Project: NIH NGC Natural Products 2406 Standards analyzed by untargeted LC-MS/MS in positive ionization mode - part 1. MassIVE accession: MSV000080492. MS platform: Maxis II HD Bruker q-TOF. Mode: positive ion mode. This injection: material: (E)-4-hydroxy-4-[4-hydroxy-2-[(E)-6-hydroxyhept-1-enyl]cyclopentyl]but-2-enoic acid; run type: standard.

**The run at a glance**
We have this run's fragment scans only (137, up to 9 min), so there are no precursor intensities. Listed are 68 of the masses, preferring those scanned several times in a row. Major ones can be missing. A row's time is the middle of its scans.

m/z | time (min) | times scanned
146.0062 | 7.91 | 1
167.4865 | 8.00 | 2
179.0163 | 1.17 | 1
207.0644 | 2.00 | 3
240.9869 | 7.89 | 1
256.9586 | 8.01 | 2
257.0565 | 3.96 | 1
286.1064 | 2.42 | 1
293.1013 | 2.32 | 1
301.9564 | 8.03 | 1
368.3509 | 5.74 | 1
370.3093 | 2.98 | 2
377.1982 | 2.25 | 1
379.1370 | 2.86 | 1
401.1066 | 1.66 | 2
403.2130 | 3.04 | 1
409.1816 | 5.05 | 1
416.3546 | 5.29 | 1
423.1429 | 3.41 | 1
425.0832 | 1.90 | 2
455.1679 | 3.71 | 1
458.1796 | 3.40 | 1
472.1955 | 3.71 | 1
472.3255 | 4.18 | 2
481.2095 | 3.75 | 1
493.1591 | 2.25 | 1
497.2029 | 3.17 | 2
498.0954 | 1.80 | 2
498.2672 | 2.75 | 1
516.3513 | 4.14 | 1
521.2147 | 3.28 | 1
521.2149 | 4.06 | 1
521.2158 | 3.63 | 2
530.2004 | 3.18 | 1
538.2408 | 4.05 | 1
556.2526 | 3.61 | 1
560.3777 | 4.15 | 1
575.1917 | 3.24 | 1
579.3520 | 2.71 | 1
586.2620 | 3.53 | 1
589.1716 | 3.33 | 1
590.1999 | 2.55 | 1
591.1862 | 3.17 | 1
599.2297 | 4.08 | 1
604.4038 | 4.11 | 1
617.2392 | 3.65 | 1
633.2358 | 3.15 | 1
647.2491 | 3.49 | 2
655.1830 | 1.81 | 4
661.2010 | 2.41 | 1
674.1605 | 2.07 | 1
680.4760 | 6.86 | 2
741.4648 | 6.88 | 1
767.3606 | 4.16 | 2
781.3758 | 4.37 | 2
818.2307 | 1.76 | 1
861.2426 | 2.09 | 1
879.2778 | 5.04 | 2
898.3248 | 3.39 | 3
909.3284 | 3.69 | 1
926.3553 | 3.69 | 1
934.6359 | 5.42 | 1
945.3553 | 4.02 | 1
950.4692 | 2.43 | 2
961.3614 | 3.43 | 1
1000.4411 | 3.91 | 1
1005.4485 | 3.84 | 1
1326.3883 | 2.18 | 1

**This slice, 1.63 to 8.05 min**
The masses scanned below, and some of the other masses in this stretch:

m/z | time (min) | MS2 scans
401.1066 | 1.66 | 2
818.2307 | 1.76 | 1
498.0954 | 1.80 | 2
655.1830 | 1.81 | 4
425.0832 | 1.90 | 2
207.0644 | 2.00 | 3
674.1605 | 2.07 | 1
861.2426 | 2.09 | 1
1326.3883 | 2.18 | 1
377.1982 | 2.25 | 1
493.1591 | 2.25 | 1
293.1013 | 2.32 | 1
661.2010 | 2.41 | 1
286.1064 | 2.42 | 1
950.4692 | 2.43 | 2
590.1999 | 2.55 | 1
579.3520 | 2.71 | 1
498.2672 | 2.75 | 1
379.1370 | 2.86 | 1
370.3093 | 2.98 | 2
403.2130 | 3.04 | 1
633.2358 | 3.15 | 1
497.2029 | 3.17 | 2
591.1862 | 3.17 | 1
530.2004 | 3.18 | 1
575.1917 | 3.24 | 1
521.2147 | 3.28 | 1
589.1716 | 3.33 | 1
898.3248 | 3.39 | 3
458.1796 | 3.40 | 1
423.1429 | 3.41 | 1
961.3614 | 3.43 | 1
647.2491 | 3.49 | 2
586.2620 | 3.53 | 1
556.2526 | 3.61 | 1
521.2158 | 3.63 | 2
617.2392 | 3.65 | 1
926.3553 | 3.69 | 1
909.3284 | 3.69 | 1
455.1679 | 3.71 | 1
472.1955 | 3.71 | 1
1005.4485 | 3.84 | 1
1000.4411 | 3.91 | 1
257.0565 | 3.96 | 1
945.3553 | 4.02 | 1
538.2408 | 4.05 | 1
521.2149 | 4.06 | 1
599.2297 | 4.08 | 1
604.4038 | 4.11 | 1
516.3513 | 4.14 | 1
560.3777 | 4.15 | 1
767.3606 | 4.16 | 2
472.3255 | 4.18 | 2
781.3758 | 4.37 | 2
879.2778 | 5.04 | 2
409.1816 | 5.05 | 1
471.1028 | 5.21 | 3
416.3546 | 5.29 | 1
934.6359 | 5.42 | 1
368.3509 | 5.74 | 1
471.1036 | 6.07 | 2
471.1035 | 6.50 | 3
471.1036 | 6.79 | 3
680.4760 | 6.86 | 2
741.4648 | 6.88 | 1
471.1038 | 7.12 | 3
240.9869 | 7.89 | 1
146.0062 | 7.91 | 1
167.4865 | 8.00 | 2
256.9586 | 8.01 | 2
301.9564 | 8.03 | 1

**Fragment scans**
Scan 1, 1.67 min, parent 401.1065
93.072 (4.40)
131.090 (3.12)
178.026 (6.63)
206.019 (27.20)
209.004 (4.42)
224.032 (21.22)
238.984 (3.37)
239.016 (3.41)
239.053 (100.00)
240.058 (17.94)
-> Ion C17H21O11+, likely [M+H]+ of C17H20O11; structure open.
Peak formulas, by exact mass:
- m/z 93.072 C7H9+
- m/z 239.053 C11H11O6+
Candidates for C17H20O11 [M+H]+, with the chance of each:
- COc1c(O)c(OC)c2oc(=O)ccc2c1OC1OC(CO)C(O)C(O)C1O: 12%
- COc1c(OC2OC(CO)C(O)C(O)C2O)c(OC)c2oc(=O)ccc2c1O: 5%
- something else: 83%

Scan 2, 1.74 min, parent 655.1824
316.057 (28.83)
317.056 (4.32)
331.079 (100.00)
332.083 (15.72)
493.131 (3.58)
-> Composition C29H35O17+; not identified further.
Peak formulas, by exact mass:
- m/z 331.079 C17H15O7+

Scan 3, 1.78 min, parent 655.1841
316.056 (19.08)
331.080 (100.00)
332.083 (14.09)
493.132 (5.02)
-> Composition C29H35O17+; not identified further.
Peak formulas, by exact mass:
- m/z 331.080 C17H15O7+
- m/z 493.132 C23H25O12+

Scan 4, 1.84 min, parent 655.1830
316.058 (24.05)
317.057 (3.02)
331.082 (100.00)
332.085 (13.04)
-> Composition C29H35O17+; not identified further.
Peak formulas, by exact mass:
- m/z 331.082 C17H15O7+

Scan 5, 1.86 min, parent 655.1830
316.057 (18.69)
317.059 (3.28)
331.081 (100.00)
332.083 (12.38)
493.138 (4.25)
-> Composition C29H35O17+; not identified further.
Peak formulas, by exact mass:
- m/z 331.081 C17H15O7+

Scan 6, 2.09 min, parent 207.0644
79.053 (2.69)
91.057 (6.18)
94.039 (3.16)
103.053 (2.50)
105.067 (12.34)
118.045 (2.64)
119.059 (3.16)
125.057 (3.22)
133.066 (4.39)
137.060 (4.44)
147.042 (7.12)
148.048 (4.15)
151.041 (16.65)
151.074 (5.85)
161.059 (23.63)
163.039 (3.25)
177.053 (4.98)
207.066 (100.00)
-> Ion C11H11O4+, likely [M+H]+ of C11H10O4; structure open.
Peak formulas, by exact mass:
- m/z 79.053 C6H7+
- m/z 103.053 C8H7+
- m/z 133.066 C9H9O+ loss of C2H2O3
- m/z 137.060 C8H9O2+ loss of C3H2O2
- m/z 147.042 C9H7O2+ loss of C2H4O2
- m/z 151.041 C8H7O3+ loss of C3H4O
- m/z 151.074 C9H11O2+ loss of C2O2
- m/z 161.059 C10H9O2+ loss of CH2O2
- m/z 163.039 C9H7O3+ loss of C2H4O
- m/z 177.053 C10H9O3+ loss of CH2O
- m/z 207.066 precursor

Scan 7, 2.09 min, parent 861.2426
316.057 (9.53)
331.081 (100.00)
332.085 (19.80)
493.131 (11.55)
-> Ion formula probably C40H45O21+.
Peak formulas, by exact mass:
- m/z 331.081 C17H15O7+
- m/z 493.131 C23H25O12+

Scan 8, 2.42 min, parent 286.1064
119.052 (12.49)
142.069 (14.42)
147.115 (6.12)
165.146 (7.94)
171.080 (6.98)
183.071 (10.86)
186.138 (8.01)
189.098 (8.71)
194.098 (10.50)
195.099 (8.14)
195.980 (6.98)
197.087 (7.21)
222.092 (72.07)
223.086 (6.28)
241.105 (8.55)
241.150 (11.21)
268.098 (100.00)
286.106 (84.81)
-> Ion C16H16NO4+, likely [M+H]+ of C16H15NO4; structure open.
Peak formulas, by exact mass:
- m/z 171.080 C12H11O+
- m/z 194.098 C14H12N+ loss of C2H4O4
- m/z 222.092 C15H12NO+ loss of CH2O2 + H2O
- m/z 268.098 C16H14NO3+ loss of H2O
- m/z 286.106 precursor
Candidates for C16H15NO4 [M+H]+, with the chance of each:
- Araprofen, CC(C(=O)O)c1ccc(Nc2ccccc2C(=O)O)cc1: 37%
- something else: 63%

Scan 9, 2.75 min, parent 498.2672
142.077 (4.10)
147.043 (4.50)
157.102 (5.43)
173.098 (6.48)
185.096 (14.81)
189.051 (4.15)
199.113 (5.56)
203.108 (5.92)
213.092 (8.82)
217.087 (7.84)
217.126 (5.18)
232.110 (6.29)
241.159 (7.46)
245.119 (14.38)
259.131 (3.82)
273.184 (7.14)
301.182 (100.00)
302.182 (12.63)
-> Ion formula probably C25H40NO9+.
Peak formulas, by exact mass:
- m/z 147.043 C9H7O2+
- m/z 157.102 C12H13+
- m/z 173.098 C12H13O+
- m/z 185.096 C13H13O+
- m/z 199.113 C14H15O+
- m/z 203.108 C13H15O2+
- m/z 213.092 C14H13O2+
- m/z 217.087 C13H13O3+
- m/z 232.110 C17H14N+
- m/z 241.159 C17H21O+
- m/z 245.119 C15H17O3+
- m/z 273.184 C18H25O2+
- m/z 301.182 C19H25O3+

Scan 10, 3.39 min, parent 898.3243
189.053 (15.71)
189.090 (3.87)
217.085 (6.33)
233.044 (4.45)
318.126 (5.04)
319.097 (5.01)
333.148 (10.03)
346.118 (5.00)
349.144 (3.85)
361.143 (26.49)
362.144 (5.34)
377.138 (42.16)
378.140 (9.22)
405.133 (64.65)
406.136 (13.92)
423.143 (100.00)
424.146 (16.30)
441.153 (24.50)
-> Ion formula probably C48H52NO16+.
Peak formulas, by exact mass:
- m/z 189.053 C11H9O3+
- m/z 217.085 C13H13O3+
- m/z 233.044 C12H9O5+
- m/z 318.126 C24H16N+
- m/z 319.097 C20H15O4+
- m/z 333.148 C22H21O3+
- m/z 361.143 C23H21O4+
- m/z 377.138 C23H21O5+
- m/z 405.133 C24H21O6+
- m/z 423.143 C24H23O7+

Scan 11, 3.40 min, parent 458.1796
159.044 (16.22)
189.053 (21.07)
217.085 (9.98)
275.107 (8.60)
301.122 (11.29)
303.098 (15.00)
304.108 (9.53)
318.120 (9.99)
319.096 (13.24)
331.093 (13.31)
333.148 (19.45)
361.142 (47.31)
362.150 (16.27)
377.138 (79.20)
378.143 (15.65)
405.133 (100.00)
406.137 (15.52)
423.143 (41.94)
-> [M+NH4]+ of C24H24O8, probably auranticin A, CC=C(C)c1cc(OC)c(C)c2c1Oc1c(CO)c(O)cc(C(C)=CC(=O)O)c1C(=O)O2.
Peak formulas, by exact mass:
- m/z 159.044 C10H7O2+
- m/z 189.053 C11H9O3+
- m/z 217.085 C13H13O3+
- m/z 275.107 C19H15O2+
- m/z 301.122 C21H17O2+
- m/z 318.120 C13H20NO8+
- m/z 331.093 C21H15O4+
- m/z 333.148 C22H21O3+
- m/z 361.142 C23H21O4+
- m/z 377.138 C23H21O5+
- m/z 405.133 C24H21O6+ loss of 2 H2O + NH3
- m/z 423.143 C24H23O7+ loss of H2O + NH3
Candidates for C24H24O8 [M+NH4]+, with the chance of each:
- auranticin A, CC=C(C)c1cc(OC)c(C)c2c1Oc1c(CO)c(O)cc(C(C)=CC(=O)O)c1C(=O)O2: 80%
- something else: 20%

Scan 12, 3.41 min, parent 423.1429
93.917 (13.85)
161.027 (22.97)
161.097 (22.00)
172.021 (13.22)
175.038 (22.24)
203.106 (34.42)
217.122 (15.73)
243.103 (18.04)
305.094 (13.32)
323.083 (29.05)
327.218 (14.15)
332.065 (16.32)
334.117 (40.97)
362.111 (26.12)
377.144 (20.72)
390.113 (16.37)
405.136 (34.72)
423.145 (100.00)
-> Composition C24H23O7+; not identified further.
Peak formulas, by exact mass:
- m/z 161.097 C11H13O+
- m/z 175.038 C10H7O3+
- m/z 203.106 C13H15O2+
- m/z 217.122 C14H17O2+
- m/z 243.103 C15H15O3+
- m/z 305.094 C23H13O+
- m/z 405.136 C24H21O6+ loss of H2O
- m/z 423.145 precursor

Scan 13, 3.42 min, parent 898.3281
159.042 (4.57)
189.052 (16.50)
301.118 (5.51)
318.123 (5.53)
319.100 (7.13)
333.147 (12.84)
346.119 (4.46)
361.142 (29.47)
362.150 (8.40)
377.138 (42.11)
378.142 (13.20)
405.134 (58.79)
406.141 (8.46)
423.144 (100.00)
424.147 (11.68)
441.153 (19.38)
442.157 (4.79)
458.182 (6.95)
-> Comes out with scan 11, and the two masses fit one molecule, C24H24O8, as [M+NH4]+ there and [2M+NH4]+ here. So this ion is probably C48H52NO16+.
Peak formulas, by exact mass:
- m/z 333.147 C22H21O3+
- m/z 361.142 C23H21O4+
- m/z 377.138 C23H21O5+
- m/z 405.134 C24H21O6+
- m/z 423.144 C24H23O7+

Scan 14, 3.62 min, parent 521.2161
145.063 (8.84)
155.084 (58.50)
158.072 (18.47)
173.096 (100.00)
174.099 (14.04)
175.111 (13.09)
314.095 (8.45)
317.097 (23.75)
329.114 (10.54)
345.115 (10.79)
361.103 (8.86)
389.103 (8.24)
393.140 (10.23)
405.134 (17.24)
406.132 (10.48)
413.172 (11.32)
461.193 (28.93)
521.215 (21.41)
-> Ion formula probably C30H33O8+.
Peak formulas, by exact mass:
- m/z 155.084 C12H11+
- m/z 173.096 C12H13O+
- m/z 175.111 C12H15O+
- m/z 329.114 C22H17O3+
- m/z 345.115 C22H17O4+
- m/z 361.103 C22H17O5+
- m/z 389.103 C23H17O6+
- m/z 405.134 C24H21O6+
- m/z 413.172 C27H25O4+
- m/z 461.193 C28H29O6+ loss of C2H4O2
- m/z 521.215 precursor

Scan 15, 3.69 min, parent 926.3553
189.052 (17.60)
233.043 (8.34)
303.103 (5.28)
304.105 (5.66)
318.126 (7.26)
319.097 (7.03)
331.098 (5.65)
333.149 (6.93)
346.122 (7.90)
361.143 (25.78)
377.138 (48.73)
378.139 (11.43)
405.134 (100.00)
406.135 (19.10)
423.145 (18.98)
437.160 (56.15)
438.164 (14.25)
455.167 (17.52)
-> Tentatively CC=C(C)c1cc(OC)c(C)c2c1Oc1c(COC)c(O)cc(C(C)=CC(=O)O)c1C(=O)O2 (C25H26O8, [2M+NH4]+). Another ion of the same compound would help confirm this.
Peak formulas, by exact mass:
- m/z 233.043 C12H9O5+
- m/z 303.103 C20H15O3+
- m/z 304.105 C12H18NO8+
- m/z 318.126 C24H16N+
- m/z 319.097 C20H15O4+
- m/z 331.098 C21H15O4+
- m/z 333.149 C22H21O3+
- m/z 346.122 C25H16NO+
- m/z 361.143 C23H21O4+
- m/z 377.138 C23H21O5+
- m/z 405.134 C24H21O6+
- m/z 437.160 C25H25O7+

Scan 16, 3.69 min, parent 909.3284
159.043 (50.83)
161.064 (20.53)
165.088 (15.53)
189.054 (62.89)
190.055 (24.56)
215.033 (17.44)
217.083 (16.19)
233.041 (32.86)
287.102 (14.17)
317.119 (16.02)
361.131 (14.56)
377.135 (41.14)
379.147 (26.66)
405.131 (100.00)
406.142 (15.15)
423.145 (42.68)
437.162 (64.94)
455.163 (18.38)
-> Elutes with scan 15, and the two masses fit one molecule, C25H26O8, as [2M+NH4]+ there and [2M+H]+ here. That would make the ion C50H53O16+.
Peak formulas, by exact mass:
- m/z 159.043 C10H7O2+
- m/z 189.054 C11H9O3+
- m/z 215.033 C12H7O4+
- m/z 317.119 C21H17O3+
- m/z 423.145 C24H23O7+

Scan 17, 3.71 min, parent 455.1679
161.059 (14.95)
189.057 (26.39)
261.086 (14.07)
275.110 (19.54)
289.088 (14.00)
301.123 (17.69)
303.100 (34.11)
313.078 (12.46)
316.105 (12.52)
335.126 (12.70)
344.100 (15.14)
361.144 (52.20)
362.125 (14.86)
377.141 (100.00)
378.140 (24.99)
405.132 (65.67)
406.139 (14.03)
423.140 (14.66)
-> Appears at about the same time as scan 15, and together they fit one molecule, C25H26O8, as [2M+NH4]+ there and [M+H]+ here. So this ion is probably C25H27O8+.
Peak formulas, by exact mass:
- m/z 161.059 C10H9O2+
- m/z 189.057 C11H9O3+
- m/z 275.110 C12H19O7+
- m/z 289.088 C19H13O3+
- m/z 301.123 C21H17O2+
- m/z 303.100 C20H15O3+
- m/z 335.126 C21H19O4+
- m/z 361.144 C23H21O4+ loss of C2H6O4
- m/z 377.141 C23H21O5+ loss of C2H6O3
- m/z 405.132 C24H21O6+
- m/z 423.140 C24H23O7+ loss of CH4O

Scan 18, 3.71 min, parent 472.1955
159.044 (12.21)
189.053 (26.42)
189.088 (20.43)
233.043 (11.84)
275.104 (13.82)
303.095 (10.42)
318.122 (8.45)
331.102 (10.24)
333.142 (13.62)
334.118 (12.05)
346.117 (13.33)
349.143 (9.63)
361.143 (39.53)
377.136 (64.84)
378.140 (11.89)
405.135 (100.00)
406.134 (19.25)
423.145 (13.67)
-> Comes out with scan 15, and the two masses fit one molecule, C25H26O8, as [2M+NH4]+ there and [M+NH4]+ here. Tentatively CC=C(C)c1cc(OC)c(C)c2c1Oc1c(COC)c(O)cc(C(C)=CC(=O)O)c1C(=O)O2 (C25H26O8, [M+NH4]+). Class: Depsides and depsidones.
Peak formulas, by exact mass:
- m/z 159.044 C10H7O2+
- m/z 189.053 C11H9O3+
- m/z 233.043 C12H9O5+
- m/z 275.104 C19H15O2+
- m/z 318.122 C13H20NO8+
- m/z 349.143 C22H21O4+
- m/z 361.143 C23H21O4+
- m/z 377.136 C23H21O5+
- m/z 405.135 C24H21O6+
- m/z 423.145 C24H23O7+
Candidates for C25H26O8 [M+NH4]+, with the chance of each:
- CC=C(C)c1cc(OC)c(C)c2c1Oc1c(COC)c(O)cc(C(C)=CC(=O)O)c1C(=O)O2: 67%
- something else: 33%

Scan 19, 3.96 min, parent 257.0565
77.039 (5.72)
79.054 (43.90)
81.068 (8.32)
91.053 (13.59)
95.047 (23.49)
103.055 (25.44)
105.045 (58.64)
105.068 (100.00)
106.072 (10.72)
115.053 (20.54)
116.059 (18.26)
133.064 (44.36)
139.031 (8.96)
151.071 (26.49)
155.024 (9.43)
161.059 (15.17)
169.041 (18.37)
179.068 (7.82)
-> Ion formula probably C12H14ClO4+.
Peak formulas, by exact mass:
- m/z 77.039 C6H5+
- m/z 79.054 C6H7+
- m/z 81.068 C6H9+
- m/z 91.053 C7H7+
- m/z 103.055 C8H7+
- m/z 105.045 C5H10Cl+
- m/z 115.053 C9H7+
- m/z 133.064 C9H9O+
- m/z 139.031 C8H8Cl+
- m/z 161.059 C10H9O2+ loss of C2H5ClO2
- m/z 169.041 C9H10ClO+ loss of C3H4O3

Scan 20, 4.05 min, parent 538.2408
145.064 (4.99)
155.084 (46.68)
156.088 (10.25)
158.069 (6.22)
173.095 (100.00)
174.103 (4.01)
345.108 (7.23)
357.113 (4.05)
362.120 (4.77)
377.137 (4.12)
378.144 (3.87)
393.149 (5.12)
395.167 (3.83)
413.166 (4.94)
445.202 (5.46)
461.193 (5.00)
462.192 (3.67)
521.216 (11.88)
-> Ion formula probably C30H36NO8+.
Peak formulas, by exact mass:
- m/z 145.064 C10H9O+
- m/z 155.084 C12H11+
- m/z 173.095 C12H13O+
- m/z 362.120 C18H20NO7+
- m/z 377.137 C23H21O5+
- m/z 393.149 C27H21O3+
- m/z 445.202 C28H29O5+ loss of C2H7NO3
- m/z 461.193 C28H29O6+ loss of C2H7NO2
- m/z 521.216 C30H33O8+ loss of NH3

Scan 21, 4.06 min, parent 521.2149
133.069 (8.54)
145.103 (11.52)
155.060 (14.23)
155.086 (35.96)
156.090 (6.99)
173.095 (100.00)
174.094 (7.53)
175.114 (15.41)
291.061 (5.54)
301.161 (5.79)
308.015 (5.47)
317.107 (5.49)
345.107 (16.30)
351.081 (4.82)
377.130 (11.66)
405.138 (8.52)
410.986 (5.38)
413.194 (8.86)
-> Ion formula probably C30H33O8+. Another ion of the same compound would help confirm this.
Peak formulas, by exact mass:
- m/z 145.103 C11H13+
- m/z 155.086 C12H11+
- m/z 173.095 C12H13O+
- m/z 301.161 C22H21O+
- m/z 405.138 C24H21O6+
- m/z 413.194 C24H29O6+

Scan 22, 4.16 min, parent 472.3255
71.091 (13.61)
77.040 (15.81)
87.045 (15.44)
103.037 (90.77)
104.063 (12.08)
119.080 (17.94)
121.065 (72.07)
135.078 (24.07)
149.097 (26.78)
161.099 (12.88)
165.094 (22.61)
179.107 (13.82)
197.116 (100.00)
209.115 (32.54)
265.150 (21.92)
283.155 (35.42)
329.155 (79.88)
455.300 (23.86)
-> Composition C25H46NO7+; not identified further.
Peak formulas, by exact mass:
- m/z 77.040 C6H5+
- m/z 87.045 C4H7O2+
- m/z 103.037 C4H7O3+
- m/z 121.065 C8H9O+
- m/z 149.097 C10H13O+
- m/z 179.107 C11H15O2+
- m/z 197.116 C11H17O3+
- m/z 209.115 C12H17O3+
- m/z 283.155 C15H23O5+
- m/z 455.300 C25H43O7+ loss of NH3

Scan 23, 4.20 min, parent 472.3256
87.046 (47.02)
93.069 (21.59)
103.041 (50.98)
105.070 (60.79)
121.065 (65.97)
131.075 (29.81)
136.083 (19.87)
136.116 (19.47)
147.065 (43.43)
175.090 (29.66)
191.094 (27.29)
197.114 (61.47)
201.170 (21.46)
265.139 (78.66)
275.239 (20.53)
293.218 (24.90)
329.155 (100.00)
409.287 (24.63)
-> Composition C25H46NO7+; not identified further. This scan alone may not settle the call.

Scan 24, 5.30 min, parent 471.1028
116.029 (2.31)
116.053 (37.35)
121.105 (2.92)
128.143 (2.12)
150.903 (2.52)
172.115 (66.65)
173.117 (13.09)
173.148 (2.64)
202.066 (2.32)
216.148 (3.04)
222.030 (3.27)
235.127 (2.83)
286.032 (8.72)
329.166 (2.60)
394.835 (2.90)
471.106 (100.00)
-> Likely aluminium adduct ion: AlC17H25O12Na+.

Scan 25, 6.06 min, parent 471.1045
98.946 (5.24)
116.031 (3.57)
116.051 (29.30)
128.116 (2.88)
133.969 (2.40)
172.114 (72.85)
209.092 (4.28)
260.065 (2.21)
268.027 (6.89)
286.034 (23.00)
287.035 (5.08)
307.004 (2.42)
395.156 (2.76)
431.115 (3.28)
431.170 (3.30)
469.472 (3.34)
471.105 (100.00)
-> Likely aluminium adduct ion: AlC17H25O12Na+.

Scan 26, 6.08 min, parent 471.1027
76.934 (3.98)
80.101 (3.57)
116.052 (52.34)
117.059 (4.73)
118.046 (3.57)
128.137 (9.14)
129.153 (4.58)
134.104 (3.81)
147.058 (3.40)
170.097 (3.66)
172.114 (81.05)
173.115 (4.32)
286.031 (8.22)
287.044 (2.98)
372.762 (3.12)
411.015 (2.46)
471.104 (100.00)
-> Likely aluminium adduct ion: AlC17H25O12Na+.

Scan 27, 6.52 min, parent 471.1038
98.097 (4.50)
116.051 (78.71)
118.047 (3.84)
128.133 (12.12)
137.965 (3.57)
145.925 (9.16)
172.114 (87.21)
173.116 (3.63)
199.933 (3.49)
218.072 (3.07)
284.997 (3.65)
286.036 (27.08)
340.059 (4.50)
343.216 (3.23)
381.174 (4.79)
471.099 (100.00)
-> Likely aluminium adduct ion: AlC17H25O12Na+.

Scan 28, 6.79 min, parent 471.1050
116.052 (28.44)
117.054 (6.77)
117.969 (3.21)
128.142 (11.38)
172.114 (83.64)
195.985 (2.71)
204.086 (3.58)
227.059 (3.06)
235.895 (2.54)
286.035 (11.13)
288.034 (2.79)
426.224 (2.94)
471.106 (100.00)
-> Likely aluminium adduct ion: AlC17H25O12Na+.

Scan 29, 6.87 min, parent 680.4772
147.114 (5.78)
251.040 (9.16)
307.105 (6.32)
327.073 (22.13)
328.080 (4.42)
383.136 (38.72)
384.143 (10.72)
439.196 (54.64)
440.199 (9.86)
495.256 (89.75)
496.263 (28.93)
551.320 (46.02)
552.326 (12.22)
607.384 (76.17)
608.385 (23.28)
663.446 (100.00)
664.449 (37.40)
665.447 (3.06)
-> Ion formula probably C42H67NO4P+. This scan alone may not settle the call.

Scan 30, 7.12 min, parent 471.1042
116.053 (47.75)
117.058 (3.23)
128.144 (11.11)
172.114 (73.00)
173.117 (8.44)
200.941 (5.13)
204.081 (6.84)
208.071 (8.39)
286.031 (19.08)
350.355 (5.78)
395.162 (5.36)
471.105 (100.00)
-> Likely aluminium adduct ion: AlC17H25O12Na+.

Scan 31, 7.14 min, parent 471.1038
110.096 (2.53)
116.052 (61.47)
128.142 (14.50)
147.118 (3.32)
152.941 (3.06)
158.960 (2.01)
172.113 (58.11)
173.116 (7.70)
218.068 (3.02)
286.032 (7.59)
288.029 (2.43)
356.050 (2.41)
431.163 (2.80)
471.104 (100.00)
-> Likely aluminium adduct ion: AlC17H25O12Na+.

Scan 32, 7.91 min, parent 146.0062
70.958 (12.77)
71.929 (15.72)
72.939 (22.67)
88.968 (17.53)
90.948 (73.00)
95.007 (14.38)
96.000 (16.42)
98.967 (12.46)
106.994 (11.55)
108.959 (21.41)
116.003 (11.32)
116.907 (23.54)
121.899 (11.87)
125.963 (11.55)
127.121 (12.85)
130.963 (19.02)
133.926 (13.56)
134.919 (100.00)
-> Likely inorganic or metal-containing ion. This scan alone may not settle the call.

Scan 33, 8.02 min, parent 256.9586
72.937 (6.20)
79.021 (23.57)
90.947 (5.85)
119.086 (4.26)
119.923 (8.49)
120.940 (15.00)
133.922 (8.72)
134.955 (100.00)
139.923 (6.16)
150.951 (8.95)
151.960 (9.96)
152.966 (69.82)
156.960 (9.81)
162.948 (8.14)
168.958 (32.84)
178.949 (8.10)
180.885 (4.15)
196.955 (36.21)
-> Likely inorganic or metal-containing ion.

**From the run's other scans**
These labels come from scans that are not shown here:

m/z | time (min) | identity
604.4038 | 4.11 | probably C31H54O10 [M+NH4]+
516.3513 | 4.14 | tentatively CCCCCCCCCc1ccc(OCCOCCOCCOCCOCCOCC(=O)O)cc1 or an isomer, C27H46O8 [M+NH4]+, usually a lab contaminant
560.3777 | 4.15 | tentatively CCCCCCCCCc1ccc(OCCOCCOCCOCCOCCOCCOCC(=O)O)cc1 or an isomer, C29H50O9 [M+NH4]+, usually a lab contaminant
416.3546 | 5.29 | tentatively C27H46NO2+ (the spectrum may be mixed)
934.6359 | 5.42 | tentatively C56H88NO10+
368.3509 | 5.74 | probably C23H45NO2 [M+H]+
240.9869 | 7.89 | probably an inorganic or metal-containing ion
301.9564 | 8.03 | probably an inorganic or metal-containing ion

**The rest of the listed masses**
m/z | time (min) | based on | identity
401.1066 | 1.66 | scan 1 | probably C17H20O11 [M+H]+
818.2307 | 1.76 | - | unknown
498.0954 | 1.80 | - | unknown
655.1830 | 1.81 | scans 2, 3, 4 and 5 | C29H35O17+
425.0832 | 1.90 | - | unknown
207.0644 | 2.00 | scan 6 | probably C11H10O4 [M+H]+
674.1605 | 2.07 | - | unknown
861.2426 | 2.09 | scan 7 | tentatively C40H45O21+
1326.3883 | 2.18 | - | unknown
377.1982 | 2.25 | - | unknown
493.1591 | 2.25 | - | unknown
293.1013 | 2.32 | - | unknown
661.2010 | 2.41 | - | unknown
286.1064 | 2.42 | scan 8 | probably C16H15NO4 [M+H]+
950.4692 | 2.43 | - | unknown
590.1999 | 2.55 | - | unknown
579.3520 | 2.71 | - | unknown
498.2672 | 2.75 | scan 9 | tentatively C25H40NO9+
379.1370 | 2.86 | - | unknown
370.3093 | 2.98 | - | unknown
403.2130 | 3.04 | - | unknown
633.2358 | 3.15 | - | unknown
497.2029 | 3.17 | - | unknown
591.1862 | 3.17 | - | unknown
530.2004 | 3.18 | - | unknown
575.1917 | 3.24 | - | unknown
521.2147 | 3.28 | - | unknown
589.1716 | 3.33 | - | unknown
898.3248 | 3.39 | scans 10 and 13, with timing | probably [2M+NH4]+ of the molecule that gives 458.1796 (likely auranticin A)
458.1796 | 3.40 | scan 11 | likely auranticin A, C24H24O8 [M+NH4]+
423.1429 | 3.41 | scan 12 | C24H23O7+
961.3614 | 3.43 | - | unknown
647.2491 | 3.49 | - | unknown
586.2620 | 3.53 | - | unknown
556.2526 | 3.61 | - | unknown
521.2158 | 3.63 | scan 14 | tentatively C30H33O8+
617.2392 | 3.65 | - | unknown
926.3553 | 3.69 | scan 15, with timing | probably [2M+NH4]+ of the molecule that gives 472.1955 (C25H26O8)
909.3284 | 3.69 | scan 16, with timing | probably [2M+H]+ of the molecule that gives 472.1955 (C25H26O8)
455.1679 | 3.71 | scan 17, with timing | probably [M+H]+ of the molecule that gives 472.1955 (C25H26O8)
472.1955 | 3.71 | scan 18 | tentatively CC=C(C)c1cc(OC)c(C)c2c1Oc1c(COC)c(O)cc(C(C)=CC(=O)O)c1C(=O)O2, C25H26O8 [M+NH4]+
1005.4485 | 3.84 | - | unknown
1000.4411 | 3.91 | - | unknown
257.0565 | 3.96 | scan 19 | tentatively C12H14ClO4+
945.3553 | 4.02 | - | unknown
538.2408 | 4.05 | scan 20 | tentatively C30H36NO8+
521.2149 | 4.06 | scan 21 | tentatively C30H33O8+
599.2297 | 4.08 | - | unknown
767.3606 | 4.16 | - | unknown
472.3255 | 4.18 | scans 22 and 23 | C25H46NO7+
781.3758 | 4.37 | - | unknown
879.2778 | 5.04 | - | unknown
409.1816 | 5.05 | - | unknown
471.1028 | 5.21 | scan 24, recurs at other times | probably an aluminium adduct ion (perhaps background, or a peak's tail)
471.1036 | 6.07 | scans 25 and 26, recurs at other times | probably an aluminium adduct ion (perhaps background, or a peak's tail)
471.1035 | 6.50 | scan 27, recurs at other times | probably an aluminium adduct ion (perhaps background, or a peak's tail)
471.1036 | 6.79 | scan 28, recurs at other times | probably an aluminium adduct ion (perhaps background, or a peak's tail)
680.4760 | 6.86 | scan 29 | tentatively C42H67NO4P+
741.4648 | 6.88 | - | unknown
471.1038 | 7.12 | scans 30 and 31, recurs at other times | probably an aluminium adduct ion (perhaps background, or a peak's tail)
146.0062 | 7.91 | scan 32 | probably an inorganic or metal-containing ion
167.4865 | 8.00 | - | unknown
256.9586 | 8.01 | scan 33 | probably an inorganic or metal-containing ion

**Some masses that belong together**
- At 3.40 min, 2 masses probably come from one molecule, likely auranticin A (C24H24O8): 458.1796 [M+NH4]+ and 898.3248 [2M+NH4]+.
- At 3.71 min, 4 masses probably come from one molecule, tentatively CC=C(C)c1cc(OC)c(C)c2c1Oc1c(COC)c(O)cc(C(C)=CC(=O)O)c1C(=O)O2 (C25H26O8): 472.1955 [M+NH4]+, 455.1679 [M+H]+, 909.3284 [2M+H]+ and 926.3553 [2M+NH4]+.